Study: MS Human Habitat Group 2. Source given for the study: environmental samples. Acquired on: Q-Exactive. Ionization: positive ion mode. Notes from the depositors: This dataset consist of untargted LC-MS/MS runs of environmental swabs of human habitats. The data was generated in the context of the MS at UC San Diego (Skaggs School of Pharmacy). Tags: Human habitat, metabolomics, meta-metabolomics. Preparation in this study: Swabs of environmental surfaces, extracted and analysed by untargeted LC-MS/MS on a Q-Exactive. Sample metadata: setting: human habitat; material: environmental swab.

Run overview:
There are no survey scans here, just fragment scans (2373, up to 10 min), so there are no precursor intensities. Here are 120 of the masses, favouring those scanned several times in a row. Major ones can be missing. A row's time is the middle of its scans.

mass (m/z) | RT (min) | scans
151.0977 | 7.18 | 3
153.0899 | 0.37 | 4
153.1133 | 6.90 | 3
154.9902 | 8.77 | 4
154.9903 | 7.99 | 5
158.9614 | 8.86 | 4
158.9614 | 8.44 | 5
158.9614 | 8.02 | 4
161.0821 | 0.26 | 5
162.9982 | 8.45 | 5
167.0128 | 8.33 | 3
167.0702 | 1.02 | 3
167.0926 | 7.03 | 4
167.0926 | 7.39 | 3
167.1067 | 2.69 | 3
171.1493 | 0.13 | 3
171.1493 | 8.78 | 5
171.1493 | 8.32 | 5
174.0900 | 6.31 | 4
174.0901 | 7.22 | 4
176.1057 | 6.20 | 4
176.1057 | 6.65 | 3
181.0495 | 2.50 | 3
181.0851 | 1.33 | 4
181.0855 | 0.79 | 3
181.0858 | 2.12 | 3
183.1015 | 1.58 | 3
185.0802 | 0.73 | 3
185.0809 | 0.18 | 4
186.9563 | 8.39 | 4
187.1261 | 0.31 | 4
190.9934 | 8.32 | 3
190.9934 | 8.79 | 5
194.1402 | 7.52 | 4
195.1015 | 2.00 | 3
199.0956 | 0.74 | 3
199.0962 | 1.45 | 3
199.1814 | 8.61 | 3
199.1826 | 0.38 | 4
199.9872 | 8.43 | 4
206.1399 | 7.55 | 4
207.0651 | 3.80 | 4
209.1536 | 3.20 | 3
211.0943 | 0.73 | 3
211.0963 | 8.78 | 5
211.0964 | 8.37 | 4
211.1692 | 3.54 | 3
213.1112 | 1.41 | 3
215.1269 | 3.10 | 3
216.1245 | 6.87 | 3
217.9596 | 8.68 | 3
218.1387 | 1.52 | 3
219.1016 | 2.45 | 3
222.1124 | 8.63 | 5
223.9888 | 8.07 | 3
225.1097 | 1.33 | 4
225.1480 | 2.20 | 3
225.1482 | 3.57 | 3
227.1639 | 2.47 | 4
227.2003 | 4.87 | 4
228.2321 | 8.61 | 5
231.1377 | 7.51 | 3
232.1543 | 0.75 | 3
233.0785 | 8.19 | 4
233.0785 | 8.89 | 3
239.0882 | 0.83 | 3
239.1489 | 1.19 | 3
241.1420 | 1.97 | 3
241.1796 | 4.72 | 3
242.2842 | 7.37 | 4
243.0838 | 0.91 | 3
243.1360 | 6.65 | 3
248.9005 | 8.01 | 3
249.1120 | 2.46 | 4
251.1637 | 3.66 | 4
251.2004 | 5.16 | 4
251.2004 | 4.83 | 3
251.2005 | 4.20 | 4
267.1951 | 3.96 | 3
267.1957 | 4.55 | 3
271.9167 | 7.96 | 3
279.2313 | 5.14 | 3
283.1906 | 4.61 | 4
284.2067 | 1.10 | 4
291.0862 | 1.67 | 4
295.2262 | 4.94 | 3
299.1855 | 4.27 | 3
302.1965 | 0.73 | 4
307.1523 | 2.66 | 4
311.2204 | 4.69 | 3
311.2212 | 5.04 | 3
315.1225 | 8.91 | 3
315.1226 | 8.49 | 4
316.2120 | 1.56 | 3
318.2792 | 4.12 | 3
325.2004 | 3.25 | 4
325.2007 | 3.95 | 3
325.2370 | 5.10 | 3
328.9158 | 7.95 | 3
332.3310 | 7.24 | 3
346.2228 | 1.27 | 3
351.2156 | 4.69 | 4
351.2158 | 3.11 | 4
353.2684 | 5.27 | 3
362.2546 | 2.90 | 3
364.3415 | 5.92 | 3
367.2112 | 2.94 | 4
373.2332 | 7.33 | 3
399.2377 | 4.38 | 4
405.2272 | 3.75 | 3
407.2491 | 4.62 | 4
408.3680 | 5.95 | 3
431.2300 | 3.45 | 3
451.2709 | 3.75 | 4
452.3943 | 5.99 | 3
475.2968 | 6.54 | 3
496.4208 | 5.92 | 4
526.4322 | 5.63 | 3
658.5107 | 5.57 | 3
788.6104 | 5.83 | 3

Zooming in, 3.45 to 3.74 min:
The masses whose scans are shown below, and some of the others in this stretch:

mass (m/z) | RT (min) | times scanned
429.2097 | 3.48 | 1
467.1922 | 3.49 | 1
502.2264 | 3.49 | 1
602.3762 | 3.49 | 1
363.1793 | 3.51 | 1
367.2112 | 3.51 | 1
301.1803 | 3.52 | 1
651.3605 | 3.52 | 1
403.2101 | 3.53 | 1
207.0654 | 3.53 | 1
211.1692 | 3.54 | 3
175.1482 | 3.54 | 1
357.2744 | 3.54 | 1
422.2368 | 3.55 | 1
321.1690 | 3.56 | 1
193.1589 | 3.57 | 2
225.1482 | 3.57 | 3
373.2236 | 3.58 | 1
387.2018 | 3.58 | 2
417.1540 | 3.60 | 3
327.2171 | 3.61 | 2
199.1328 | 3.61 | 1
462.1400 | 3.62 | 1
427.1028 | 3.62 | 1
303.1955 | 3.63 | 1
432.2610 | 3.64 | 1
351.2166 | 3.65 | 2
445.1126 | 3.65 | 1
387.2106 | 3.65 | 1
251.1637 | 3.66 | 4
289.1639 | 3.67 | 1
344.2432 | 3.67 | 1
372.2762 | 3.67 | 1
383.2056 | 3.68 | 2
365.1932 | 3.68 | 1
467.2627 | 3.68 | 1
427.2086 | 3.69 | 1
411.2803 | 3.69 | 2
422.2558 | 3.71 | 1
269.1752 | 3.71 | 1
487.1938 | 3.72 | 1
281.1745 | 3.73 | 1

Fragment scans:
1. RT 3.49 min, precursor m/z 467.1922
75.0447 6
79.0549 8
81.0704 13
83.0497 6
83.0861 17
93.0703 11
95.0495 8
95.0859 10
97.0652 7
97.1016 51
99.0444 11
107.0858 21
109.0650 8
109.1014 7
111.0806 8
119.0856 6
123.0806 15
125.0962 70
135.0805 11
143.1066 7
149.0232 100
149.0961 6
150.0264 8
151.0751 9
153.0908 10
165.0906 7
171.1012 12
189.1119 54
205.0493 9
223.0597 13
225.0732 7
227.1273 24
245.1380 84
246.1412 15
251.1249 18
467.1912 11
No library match. Ranked ion formulas (unconfirmed): C23H31O10+, score 0.51; C24H27N4O6+, score 0.19. Top candidate: [M+H]+ of C23H30O10. Under C23H31O10+: fragments: 245.1380 C12H21O5+, 227.1273 C12H19O4+, 223.0597 C11H11O5+, 205.0493 C11H9O4+, 189.1119 C9H17O4+, 171.1012 C9H15O3+, 165.0906 C10H13O2+, 153.0908 C9H13O2+, 151.0751 C9H11O2+, 149.0961 C10H13O+, 149.0232 C8H5O3+, 143.1066 C8H15O2+, 135.0805 C9H11O+, 119.0856 C9H11+, 111.0806 C7H11O+, 109.1014 C8H13+, 109.0650 C7H9O+, 107.0858 C8H11+, 99.0444 C5H7O2+, 97.1016 C7H13+, 97.0652 C6H9O+, 95.0859 C7H11+, 95.0495 C6H7O+, 93.0703 C7H9+, 83.0861 C6H11+, 83.0497 C5H7O+, 81.0704 C6H9+, 79.0549 C6H7+, 75.0447 C3H7O2+.

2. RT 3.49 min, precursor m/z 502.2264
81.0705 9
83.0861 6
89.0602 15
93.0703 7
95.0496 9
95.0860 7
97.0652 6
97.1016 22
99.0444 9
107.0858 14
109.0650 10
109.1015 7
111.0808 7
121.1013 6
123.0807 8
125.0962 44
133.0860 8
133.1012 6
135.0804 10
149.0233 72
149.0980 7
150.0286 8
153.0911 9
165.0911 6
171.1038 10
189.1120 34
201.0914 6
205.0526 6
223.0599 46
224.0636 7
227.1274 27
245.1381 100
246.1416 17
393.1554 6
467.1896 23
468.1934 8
Ion C23H36NO11+, likely [M+NH4]+ of C23H32O11; structure open.
Peaks: 467.1896 C23H31O10+ (H2O + NH3 lost); 393.1554 C20H25O8+; 245.1381 C12H21O5+; 227.1274 C12H19O4+; 223.0599 C11H11O5+; 201.0914 C13H13O2+; 189.1120 C9H17O4+; 171.1038 C12H13N+•; 165.0911 C10H13O2+; 153.0911 C9H13O2+; 149.0233 C8H5O3+; 135.0804 C9H11O+; 133.1012 C10H13+; 133.0860 C6H13O3+; 121.1013 C9H13+; 111.0808 C7H11O+; 109.1015 C8H13+; 109.0650 C7H9O+; 107.0858 C8H11+; 99.0444 C5H7O2+; 97.1016 C7H13+; 97.0652 C6H9O+; 95.0860 C7H11+; 95.0496 C6H7O+; 93.0703 C7H9+; 89.0602 C4H9O2+; 83.0861 C6H11+; 81.0705 C6H9+

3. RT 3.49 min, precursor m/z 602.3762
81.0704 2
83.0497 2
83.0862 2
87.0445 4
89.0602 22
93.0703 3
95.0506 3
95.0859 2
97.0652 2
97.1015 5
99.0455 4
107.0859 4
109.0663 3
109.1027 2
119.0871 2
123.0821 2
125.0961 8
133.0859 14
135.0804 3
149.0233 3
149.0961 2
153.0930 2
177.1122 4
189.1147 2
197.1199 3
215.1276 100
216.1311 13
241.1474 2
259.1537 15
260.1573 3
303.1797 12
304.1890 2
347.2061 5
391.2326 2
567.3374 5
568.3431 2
Ion C27H56NO13+, likely [M+NH4]+ of C27H52O13; structure open.
Peaks: 567.3374 C27H51O12+ (H2O + NH3 lost); 303.1797 C15H27O6+; 259.1537 C13H23O5+; 215.1276 C11H19O4+; 133.0859 C6H13O3+; 107.0859 C8H11+; 97.1015 C7H13+; 89.0602 C4H9O2+; 87.0445 C4H7O2+
Structure candidates for C27H52O13 [M+NH4]+, most likely first: 15% O=C(O)CCCCCCCC(=O)OCCOCCOCCOCCOCCOCCOCCOCCOCCO (in silico); 7% O=C(CCCCCCCC(=O)OCCOCCOCCOCCOCCO)OCCOCCOCCOCCO (in silico); 78% not listed

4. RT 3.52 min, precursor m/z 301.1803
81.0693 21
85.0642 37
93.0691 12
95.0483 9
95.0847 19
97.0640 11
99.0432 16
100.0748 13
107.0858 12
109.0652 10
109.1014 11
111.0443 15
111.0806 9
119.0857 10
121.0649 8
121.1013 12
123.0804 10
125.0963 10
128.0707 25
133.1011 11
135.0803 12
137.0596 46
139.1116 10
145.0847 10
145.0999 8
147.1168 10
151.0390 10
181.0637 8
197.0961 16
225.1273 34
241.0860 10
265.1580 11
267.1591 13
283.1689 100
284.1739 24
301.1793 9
Ion formula C19H25O3+; adduct and structure open.
Peaks: 301.1793 C19H25O3+ precursor; 283.1689 C19H23O2+ (H2O lost); 265.1580 C19H21O+ (2 H2O lost); 225.1273 C16H17O+ (C3H8O2 lost); 197.0961 C14H13O+; 151.0390 C8H7O3+; 147.1168 C11H15+; 139.1116 C9H15O+; 137.0596 C8H9O2+; 135.0803 C9H11O+; 133.1011 C10H13+; 121.1013 C9H13+; 121.0649 C8H9O+; 119.0857 C9H11+; 111.0806 C7H11O+; 111.0443 C6H7O2+; 109.1014 C8H13+; 109.0652 C7H9O+; 107.0858 C8H11+; 99.0432 C5H7O2+; 97.0640 C6H9O+; 95.0847 C7H11+; 95.0483 C6H7O+; 93.0691 C7H9+; 85.0642 C5H9O+; 81.0693 C6H9+

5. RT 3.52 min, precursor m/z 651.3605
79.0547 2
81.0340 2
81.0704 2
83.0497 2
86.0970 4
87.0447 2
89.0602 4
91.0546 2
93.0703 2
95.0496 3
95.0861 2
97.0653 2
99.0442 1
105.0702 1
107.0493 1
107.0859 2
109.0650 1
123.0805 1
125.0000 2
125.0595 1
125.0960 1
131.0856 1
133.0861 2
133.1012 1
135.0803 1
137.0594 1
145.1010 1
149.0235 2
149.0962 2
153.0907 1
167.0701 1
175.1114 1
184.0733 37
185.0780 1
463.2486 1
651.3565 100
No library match. No confident formula. By mass alone: 133.0861 C6H13O3+, 95.0496 C6H7O+, 93.0703 C7H9+, 89.0602 C4H9O2+, 86.0970 C5H12N+, 83.0497 C5H7O+, 81.0340 C5H5O+, 79.0547 C6H7+.

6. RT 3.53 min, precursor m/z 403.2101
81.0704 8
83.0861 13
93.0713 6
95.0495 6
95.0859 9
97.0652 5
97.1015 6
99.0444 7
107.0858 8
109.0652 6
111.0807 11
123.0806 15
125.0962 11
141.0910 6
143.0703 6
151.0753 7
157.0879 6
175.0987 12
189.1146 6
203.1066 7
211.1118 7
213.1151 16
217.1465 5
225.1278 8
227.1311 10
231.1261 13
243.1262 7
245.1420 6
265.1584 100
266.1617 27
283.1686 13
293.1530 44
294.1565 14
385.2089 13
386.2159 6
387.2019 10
Ion formula probably C23H31O6+.
Peaks: 293.1530 C20H21O2+; 283.1686 C19H23O2+; 265.1584 C19H21O+; 225.1278 C16H17O+; 211.1118 C15H15O+; 203.1066 C13H15O2+; 151.0753 C9H11O2+; 143.0703 C7H11O3+; 141.0910 C8H13O2+; 111.0807 C7H11O+; 109.0652 C7H9O+; 107.0858 C8H11+; 99.0444 C5H7O2+; 97.1015 C7H13+; 97.0652 C6H9O+; 95.0859 C7H11+; 95.0495 C6H7O+; 83.0861 C6H11+; 81.0704 C6H9+

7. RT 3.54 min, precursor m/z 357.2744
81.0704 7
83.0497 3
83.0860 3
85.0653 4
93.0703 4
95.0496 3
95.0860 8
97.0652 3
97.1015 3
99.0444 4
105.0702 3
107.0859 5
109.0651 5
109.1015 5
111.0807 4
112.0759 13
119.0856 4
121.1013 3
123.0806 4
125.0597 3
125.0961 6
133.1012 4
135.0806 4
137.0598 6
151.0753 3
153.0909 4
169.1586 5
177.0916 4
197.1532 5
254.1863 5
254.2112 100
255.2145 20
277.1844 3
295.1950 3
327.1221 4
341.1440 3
Ion formula probably C19H37N2O4+.
Peaks: 254.2112 C15H28NO2+; 197.1532 C12H21O2+; 177.0916 C11H13O2+; 169.1586 C11H21O+; 137.0598 C8H9O2+; 133.1012 C10H13+; 112.0759 C6H10NO+; 109.1015 C8H13+; 109.0651 C7H9O+; 107.0859 C8H11+; 99.0444 C5H7O2+; 95.0860 C7H11+; 93.0703 C7H9+; 81.0704 C6H9+
Structure candidates for C19H36N2O4 [M+H]+, most likely first: 11% CCCCCCCC(=O)CCCC(=O)NCCC[N+](C)(C)CC(=O)[O-] (in silico); 89% not listed

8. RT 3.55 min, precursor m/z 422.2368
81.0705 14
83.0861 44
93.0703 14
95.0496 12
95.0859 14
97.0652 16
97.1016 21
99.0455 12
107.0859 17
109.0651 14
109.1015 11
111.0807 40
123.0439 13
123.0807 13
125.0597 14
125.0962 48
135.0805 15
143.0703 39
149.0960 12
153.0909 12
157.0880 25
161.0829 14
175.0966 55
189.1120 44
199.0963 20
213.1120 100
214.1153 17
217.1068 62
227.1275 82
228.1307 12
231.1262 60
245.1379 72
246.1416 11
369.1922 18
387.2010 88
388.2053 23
Ion formula C19H36NO9+; adduct and structure open.
Peaks: 387.2010 C19H31O8+ (H2O + NH3 lost); 369.1922 C19H29O7+ (2 H2O + NH3 lost); 245.1379 C12H21O5+; 231.1262 C14H17NO2+•; 227.1275 C12H19O4+; 217.1068 C10H17O5+; 213.1120 C11H17O4+; 199.0963 C10H15O4+; 189.1120 C9H17O4+; 175.0966 C8H15O4+; 161.0829 C10H11NO+•; 157.0880 C11H11N+•; 153.0909 C9H13O2+; 149.0960 C10H13O+; 143.0703 C7H11O3+; 135.0805 C9H11O+; 125.0597 C7H9O2+; 123.0439 C7H7O2+; 111.0807 C7H11O+; 109.1015 C8H13+; 109.0651 C7H9O+; 107.0859 C8H11+; 97.1016 C7H13+; 97.0652 C6H9O+; 95.0859 C7H11+; 95.0496 C6H7O+; 93.0703 C7H9+; 83.0861 C6H11+; 81.0705 C6H9+

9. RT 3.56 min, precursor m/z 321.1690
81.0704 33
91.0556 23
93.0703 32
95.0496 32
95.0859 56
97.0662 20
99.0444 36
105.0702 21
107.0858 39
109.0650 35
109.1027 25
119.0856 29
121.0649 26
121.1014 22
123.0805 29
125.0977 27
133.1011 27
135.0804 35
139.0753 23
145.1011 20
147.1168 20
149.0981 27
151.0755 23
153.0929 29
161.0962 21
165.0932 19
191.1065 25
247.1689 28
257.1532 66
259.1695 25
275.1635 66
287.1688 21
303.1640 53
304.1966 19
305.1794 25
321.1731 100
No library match. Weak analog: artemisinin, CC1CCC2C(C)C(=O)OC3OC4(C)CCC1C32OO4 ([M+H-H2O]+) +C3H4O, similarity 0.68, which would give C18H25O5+. Ranked ion formulas (unconfirmed): C18H25O5+, score 0.84. Top candidate: [M+H]+ of C18H24O5. Under C18H25O5+: peaks explained: 275.1635 C17H23O3+, 259.1695 C17H23O2+, 257.1532 C17H21O2+, 247.1689 C16H23O2+, 191.1065 C12H15O2+, 161.0962 C11H13O+, 151.0755 C9H11O2+, 147.1168 C11H15+, 145.1011 C11H13+, 139.0753 C8H11O2+, 135.0804 C9H11O+, 133.1011 C10H13+, 121.1014 C9H13+, 121.0649 C8H9O+, 119.0856 C9H11+, 109.0650 C7H9O+, 107.0858 C8H11+, 105.0702 C8H9+, 99.0444 C5H7O2+, 95.0859 C7H11+, 95.0496 C6H7O+, 93.0703 C7H9+, 81.0704 C6H9+. Losses from the precursor: CH2O2 to 275.1635, CH2O2 + H2O to 257.1532, C2H2O3 to 247.1689.

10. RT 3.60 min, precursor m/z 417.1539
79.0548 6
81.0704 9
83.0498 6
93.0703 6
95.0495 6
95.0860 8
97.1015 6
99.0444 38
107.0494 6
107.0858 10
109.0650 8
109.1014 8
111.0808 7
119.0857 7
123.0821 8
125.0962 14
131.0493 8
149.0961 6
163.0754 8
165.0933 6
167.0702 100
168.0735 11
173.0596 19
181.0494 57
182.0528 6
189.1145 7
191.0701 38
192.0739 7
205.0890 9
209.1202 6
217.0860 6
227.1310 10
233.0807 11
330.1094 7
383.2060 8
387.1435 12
Ion formula C22H25O8+; adduct and structure open.
Peaks: 387.1435 C21H23O7+ (CH2O lost); 233.0807 C13H13O4+; 217.0860 C13H13O3+; 191.0701 C11H11O3+; 181.0494 C9H9O4+; 173.0596 C11H9O2+; 167.0702 C9H11O3+; 163.0754 C10H11O2+; 149.0961 C10H13O+; 131.0493 C9H7O+; 119.0857 C9H11+; 111.0808 C7H11O+; 109.1014 C8H13+; 109.0650 C7H9O+; 107.0858 C8H11+; 107.0494 C7H7O+; 99.0444 C5H7O2+; 97.1015 C7H13+; 95.0860 C7H11+; 95.0495 C6H7O+; 93.0703 C7H9+; 83.0498 C5H7O+; 81.0704 C6H9+; 79.0548 C6H7+

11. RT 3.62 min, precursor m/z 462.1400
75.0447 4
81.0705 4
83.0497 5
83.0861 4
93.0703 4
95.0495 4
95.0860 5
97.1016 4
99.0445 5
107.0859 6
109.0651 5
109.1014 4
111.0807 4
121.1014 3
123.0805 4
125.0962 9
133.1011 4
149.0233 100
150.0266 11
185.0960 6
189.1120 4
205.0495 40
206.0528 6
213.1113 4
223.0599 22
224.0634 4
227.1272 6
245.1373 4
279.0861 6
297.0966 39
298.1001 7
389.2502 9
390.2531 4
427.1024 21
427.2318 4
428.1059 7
Ion C22H24NO10+, likely [M+NH4]+ of C22H20O10; structure open.
Peaks: 427.1024 C22H19O9+ (H2O + NH3 lost); 297.0966 C14H17O7+; 279.0861 C14H15O6+; 227.1272 C12H19O4+; 223.0599 C11H11O5+; 205.0495 C11H9O4+; 189.1120 C9H17O4+; 185.0960 C13H13O+; 149.0233 C8H5O3+; 111.0807 C7H11O+; 109.0651 C7H9O+; 107.0859 C8H11+; 99.0445 C5H7O2+; 97.1016 C7H13+; 95.0860 C7H11+; 93.0703 C7H9+; 83.0497 C5H7O+; 75.0447 C3H7O2+

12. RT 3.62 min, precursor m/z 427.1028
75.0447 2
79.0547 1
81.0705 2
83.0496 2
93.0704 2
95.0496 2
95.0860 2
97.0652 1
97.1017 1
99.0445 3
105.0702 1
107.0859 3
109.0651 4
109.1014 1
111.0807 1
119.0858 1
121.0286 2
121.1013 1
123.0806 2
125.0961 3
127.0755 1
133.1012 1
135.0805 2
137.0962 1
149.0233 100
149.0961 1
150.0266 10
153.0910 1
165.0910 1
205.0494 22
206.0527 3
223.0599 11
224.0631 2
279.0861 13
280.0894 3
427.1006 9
Comes out with scan 11, and together they fit one molecule, C22H20O10, as [M+NH4]+ there and [M+H-H2O]+ here. Going by this scan only: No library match. Ranked ion formulas (unconfirmed): C23H15N4O5+, score 0.20.

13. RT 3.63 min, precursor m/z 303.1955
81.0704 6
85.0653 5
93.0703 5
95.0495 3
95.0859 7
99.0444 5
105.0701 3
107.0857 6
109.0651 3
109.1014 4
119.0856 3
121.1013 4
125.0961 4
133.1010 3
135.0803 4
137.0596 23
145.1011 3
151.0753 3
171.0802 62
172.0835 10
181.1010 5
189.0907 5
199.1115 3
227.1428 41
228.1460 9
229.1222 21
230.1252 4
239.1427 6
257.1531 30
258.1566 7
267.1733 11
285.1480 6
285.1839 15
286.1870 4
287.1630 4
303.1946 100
Ion formula C19H27O3+; adduct and structure open.
Peaks: 303.1946 C19H27O3+ precursor; 285.1839 C19H25O2+ (H2O lost); 267.1733 C19H23O+ (2 H2O lost); 257.1531 C17H21O2+ (C2H6O lost); 239.1427 C17H19O+; 229.1222 C15H17O2+ (C4H10O lost); 227.1428 C16H19O+ (C3H8O2 lost); 199.1115 C14H15O+; 189.0907 C12H13O2+; 171.0802 C12H11O+; 151.0753 C9H11O2+; 145.1011 C11H13+; 137.0596 C8H9O2+; 135.0803 C9H11O+; 133.1010 C10H13+; 121.1013 C9H13+; 119.0856 C9H11+; 109.1014 C8H13+; 109.0651 C7H9O+; 107.0857 C8H11+; 105.0701 C8H9+; 99.0444 C5H7O2+; 95.0859 C7H11+; 95.0495 C6H7O+; 93.0703 C7H9+; 85.0653 C5H9O+; 81.0704 C6H9+

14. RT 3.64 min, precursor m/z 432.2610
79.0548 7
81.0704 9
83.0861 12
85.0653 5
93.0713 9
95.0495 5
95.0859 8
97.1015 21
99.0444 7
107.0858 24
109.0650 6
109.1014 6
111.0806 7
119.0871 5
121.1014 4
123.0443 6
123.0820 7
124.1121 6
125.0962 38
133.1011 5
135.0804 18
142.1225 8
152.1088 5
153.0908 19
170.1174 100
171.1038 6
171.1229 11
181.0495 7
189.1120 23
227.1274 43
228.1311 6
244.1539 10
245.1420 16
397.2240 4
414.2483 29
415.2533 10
Ion C21H38NO8+, likely [M+H]+ of C21H37NO8; structure open.
Peaks: 414.2483 C21H36NO7+ (H2O lost); 397.2240 C21H33O7+ (H2O + NH3 lost); 244.1539 C12H22NO4+; 227.1274 C12H19O4+; 189.1120 C9H17O4+; 181.0495 C9H9O4+; 170.1174 C9H16NO2+; 153.0908 C9H13O2+; 142.1225 C8H16NO+; 135.0804 C9H11O+; 133.1011 C10H13+; 124.1121 C8H14N+; 123.0443 C7H7O2+; 121.1014 C9H13+; 111.0806 C7H11O+; 109.1014 C8H13+; 109.0650 C7H9O+; 107.0858 C8H11+; 99.0444 C5H7O2+; 97.1015 C7H13+; 95.0859 C7H11+; 95.0495 C6H7O+; 85.0653 C5H9O+; 83.0861 C6H11+; 81.0704 C6H9+; 79.0548 C6H7+

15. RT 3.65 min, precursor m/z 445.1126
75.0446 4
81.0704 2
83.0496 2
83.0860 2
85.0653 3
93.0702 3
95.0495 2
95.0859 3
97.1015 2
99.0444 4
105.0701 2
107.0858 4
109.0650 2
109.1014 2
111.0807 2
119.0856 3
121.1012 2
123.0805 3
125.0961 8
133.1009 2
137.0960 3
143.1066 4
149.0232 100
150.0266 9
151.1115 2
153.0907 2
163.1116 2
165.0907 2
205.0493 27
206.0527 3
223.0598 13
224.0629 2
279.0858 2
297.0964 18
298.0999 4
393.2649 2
Elutes with scan 11, and the two masses fit one molecule, C22H20O10, as [M+NH4]+ there and [M+H]+ here. The ion is then C22H21O10+.
Peaks: 297.0964 C14H17O7+; 223.0598 C11H11O5+; 205.0493 C11H9O4+; 149.0232 C8H5O3+; 75.0446 C3H7O2+

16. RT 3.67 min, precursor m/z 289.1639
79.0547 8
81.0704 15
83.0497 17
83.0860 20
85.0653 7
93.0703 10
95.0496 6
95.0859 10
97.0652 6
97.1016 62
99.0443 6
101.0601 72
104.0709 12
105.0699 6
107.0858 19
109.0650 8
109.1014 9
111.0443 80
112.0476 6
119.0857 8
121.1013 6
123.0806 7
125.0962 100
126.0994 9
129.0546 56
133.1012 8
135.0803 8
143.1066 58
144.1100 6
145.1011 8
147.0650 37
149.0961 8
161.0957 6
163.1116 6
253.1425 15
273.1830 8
Ion formula C14H25O6+; adduct and structure open.
Peaks: 253.1425 C14H21O4+ (2 H2O lost); 163.1116 C11H15O+; 161.0957 C11H13O+; 149.0961 C10H13O+; 147.0650 C6H11O4+; 145.1011 C11H13+; 143.1066 C8H15O2+; 135.0803 C9H11O+; 133.1012 C10H13+; 129.0546 C6H9O3+; 121.1013 C9H13+; 119.0857 C9H11+; 111.0443 C6H7O2+; 109.1014 C8H13+; 109.0650 C7H9O+; 107.0858 C8H11+; 105.0699 C8H9+; 101.0601 C5H9O2+; 99.0443 C5H7O2+; 97.1016 C7H13+; 97.0652 C6H9O+; 95.0859 C7H11+; 95.0496 C6H7O+; 93.0703 C7H9+; 85.0653 C5H9O+; 83.0860 C6H11+; 83.0497 C5H7O+; 81.0704 C6H9+; 79.0547 C6H7+

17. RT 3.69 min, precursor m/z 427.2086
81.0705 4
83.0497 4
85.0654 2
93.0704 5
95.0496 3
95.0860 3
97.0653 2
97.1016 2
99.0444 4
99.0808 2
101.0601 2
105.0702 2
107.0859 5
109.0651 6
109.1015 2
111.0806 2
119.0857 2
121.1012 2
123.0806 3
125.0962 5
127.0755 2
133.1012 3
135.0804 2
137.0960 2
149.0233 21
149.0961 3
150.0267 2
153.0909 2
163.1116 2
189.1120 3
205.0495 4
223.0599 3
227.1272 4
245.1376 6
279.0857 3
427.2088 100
Ion formula probably C23H32NaO6+.
Peaks: 427.2088 C23H32NaO6+ precursor; 279.0857 C14H15O6+; 245.1376 C12H21O5+; 227.1272 C12H19O4+; 223.0599 C11H11O5+; 205.0495 C11H9O4+; 189.1120 C9H17O4+; 163.1116 C11H15O+; 153.0909 C9H13O2+; 149.0961 C10H13O+; 149.0233 C8H5O3+; 137.0960 C9H13O+; 135.0804 C9H11O+; 133.1012 C10H13+; 127.0755 C7H11O2+; 121.1012 C9H13+; 119.0857 C9H11+; 111.0806 C7H11O+; 109.1015 C8H13+; 109.0651 C7H9O+; 107.0859 C8H11+; 105.0702 C8H9+; 101.0601 C5H9O2+; 99.0808 C6H11O+; 99.0444 C5H7O2+; 97.1016 C7H13+; 97.0653 C6H9O+; 95.0860 C7H11+; 95.0496 C6H7O+; 93.0704 C7H9+; 85.0654 C5H9O+; 83.0497 C5H7O+; 81.0705 C6H9+
Structure candidates for C23H32O6 [M+Na]+, most likely first: 20% CC12CCC(=O)C=C1CCC1C2C(O)CC2(C)C1CCC21OCOC12COCO2; 5% CC(=O)OCC(=O)C1(O)C(O)CC2C3CCC4=CC(=O)CCC4(C)C3CCC21C; 75% not listed

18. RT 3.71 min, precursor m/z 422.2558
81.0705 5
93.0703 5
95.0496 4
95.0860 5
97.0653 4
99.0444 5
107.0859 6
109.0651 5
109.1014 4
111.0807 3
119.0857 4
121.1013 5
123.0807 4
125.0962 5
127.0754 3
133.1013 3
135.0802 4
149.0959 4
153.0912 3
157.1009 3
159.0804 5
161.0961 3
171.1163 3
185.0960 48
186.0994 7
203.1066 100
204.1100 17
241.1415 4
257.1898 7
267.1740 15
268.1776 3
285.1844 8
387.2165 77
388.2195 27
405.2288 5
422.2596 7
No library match. No confident formula. By mass alone: 107.0859 C8H11+, 95.0860 C7H11+.

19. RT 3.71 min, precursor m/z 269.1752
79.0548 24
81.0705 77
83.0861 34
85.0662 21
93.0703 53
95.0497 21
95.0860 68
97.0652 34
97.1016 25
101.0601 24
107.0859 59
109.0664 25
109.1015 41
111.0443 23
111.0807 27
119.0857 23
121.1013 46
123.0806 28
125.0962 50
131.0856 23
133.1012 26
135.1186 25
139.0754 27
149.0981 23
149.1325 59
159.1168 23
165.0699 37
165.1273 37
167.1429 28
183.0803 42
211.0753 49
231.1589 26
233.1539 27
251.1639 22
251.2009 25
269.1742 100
Ion formula C15H25O4+; adduct and structure open.
Peaks: 269.1742 C15H25O4+ precursor; 251.1639 C15H23O3+ (H2O lost); 233.1539 C15H21O2+ (2 H2O lost); 231.1589 C12H23O4+ (C3H2 lost); 167.1429 C11H19O+; 165.1273 C11H17O+; 159.1168 C12H15+; 149.1325 C11H17+; 139.0754 C8H11O2+; 133.1012 C10H13+; 131.0856 C10H11+; 121.1013 C9H13+; 119.0857 C9H11+; 111.0807 C7H11O+; 111.0443 C6H7O2+; 109.1015 C8H13+; 107.0859 C8H11+; 101.0601 C5H9O2+; 97.1016 C7H13+; 97.0652 C6H9O+; 95.0860 C7H11+; 95.0497 C6H7O+; 93.0703 C7H9+; 83.0861 C6H11+; 81.0705 C6H9+; 79.0548 C6H7+

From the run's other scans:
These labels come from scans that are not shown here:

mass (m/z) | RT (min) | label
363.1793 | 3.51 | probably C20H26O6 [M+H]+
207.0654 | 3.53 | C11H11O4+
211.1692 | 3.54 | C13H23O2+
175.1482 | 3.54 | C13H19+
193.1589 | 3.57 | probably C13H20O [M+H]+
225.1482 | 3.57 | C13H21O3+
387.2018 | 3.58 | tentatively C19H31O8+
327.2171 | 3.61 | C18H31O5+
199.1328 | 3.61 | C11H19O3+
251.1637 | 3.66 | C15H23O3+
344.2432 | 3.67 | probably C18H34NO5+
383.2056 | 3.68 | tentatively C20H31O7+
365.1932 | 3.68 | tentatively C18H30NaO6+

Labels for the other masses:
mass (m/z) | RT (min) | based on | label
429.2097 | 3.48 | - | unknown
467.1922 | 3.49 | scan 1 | unknown
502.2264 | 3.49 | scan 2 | probably C23H32O11 [M+NH4]+
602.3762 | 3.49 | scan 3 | probably C27H52O13 [M+NH4]+
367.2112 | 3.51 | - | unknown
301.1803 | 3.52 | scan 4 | C19H25O3+
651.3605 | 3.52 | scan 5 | unknown
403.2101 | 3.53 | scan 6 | tentatively C23H31O6+
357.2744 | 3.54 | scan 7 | tentatively C19H37N2O4+
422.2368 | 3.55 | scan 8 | C19H36NO9+
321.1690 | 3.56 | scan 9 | unknown
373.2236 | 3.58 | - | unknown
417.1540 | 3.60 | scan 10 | C22H25O8+
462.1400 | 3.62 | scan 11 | probably C22H20O10 [M+NH4]+
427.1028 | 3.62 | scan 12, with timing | probably [M+H-H2O]+ of the molecule that gives 462.1400 (C22H20O10)
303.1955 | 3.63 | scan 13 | C19H27O3+
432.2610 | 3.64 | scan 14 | probably C21H37NO8 [M+H]+
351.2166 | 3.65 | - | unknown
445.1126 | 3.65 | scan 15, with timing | probably [M+H]+ of the molecule that gives 462.1400 (C22H20O10)
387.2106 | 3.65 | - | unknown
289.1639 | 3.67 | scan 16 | C14H25O6+
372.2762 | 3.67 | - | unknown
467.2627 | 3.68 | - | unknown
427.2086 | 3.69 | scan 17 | tentatively C23H32NaO6+
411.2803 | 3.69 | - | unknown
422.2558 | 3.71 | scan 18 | unknown
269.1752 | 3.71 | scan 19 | C15H25O4+
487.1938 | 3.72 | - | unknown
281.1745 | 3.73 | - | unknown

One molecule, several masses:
- At 3.62 min, 3 masses probably come from one molecule, C22H20O10: 462.1400 [M+NH4]+, 445.1126 [M+H]+ and 427.1028 [M+H-H2O]+.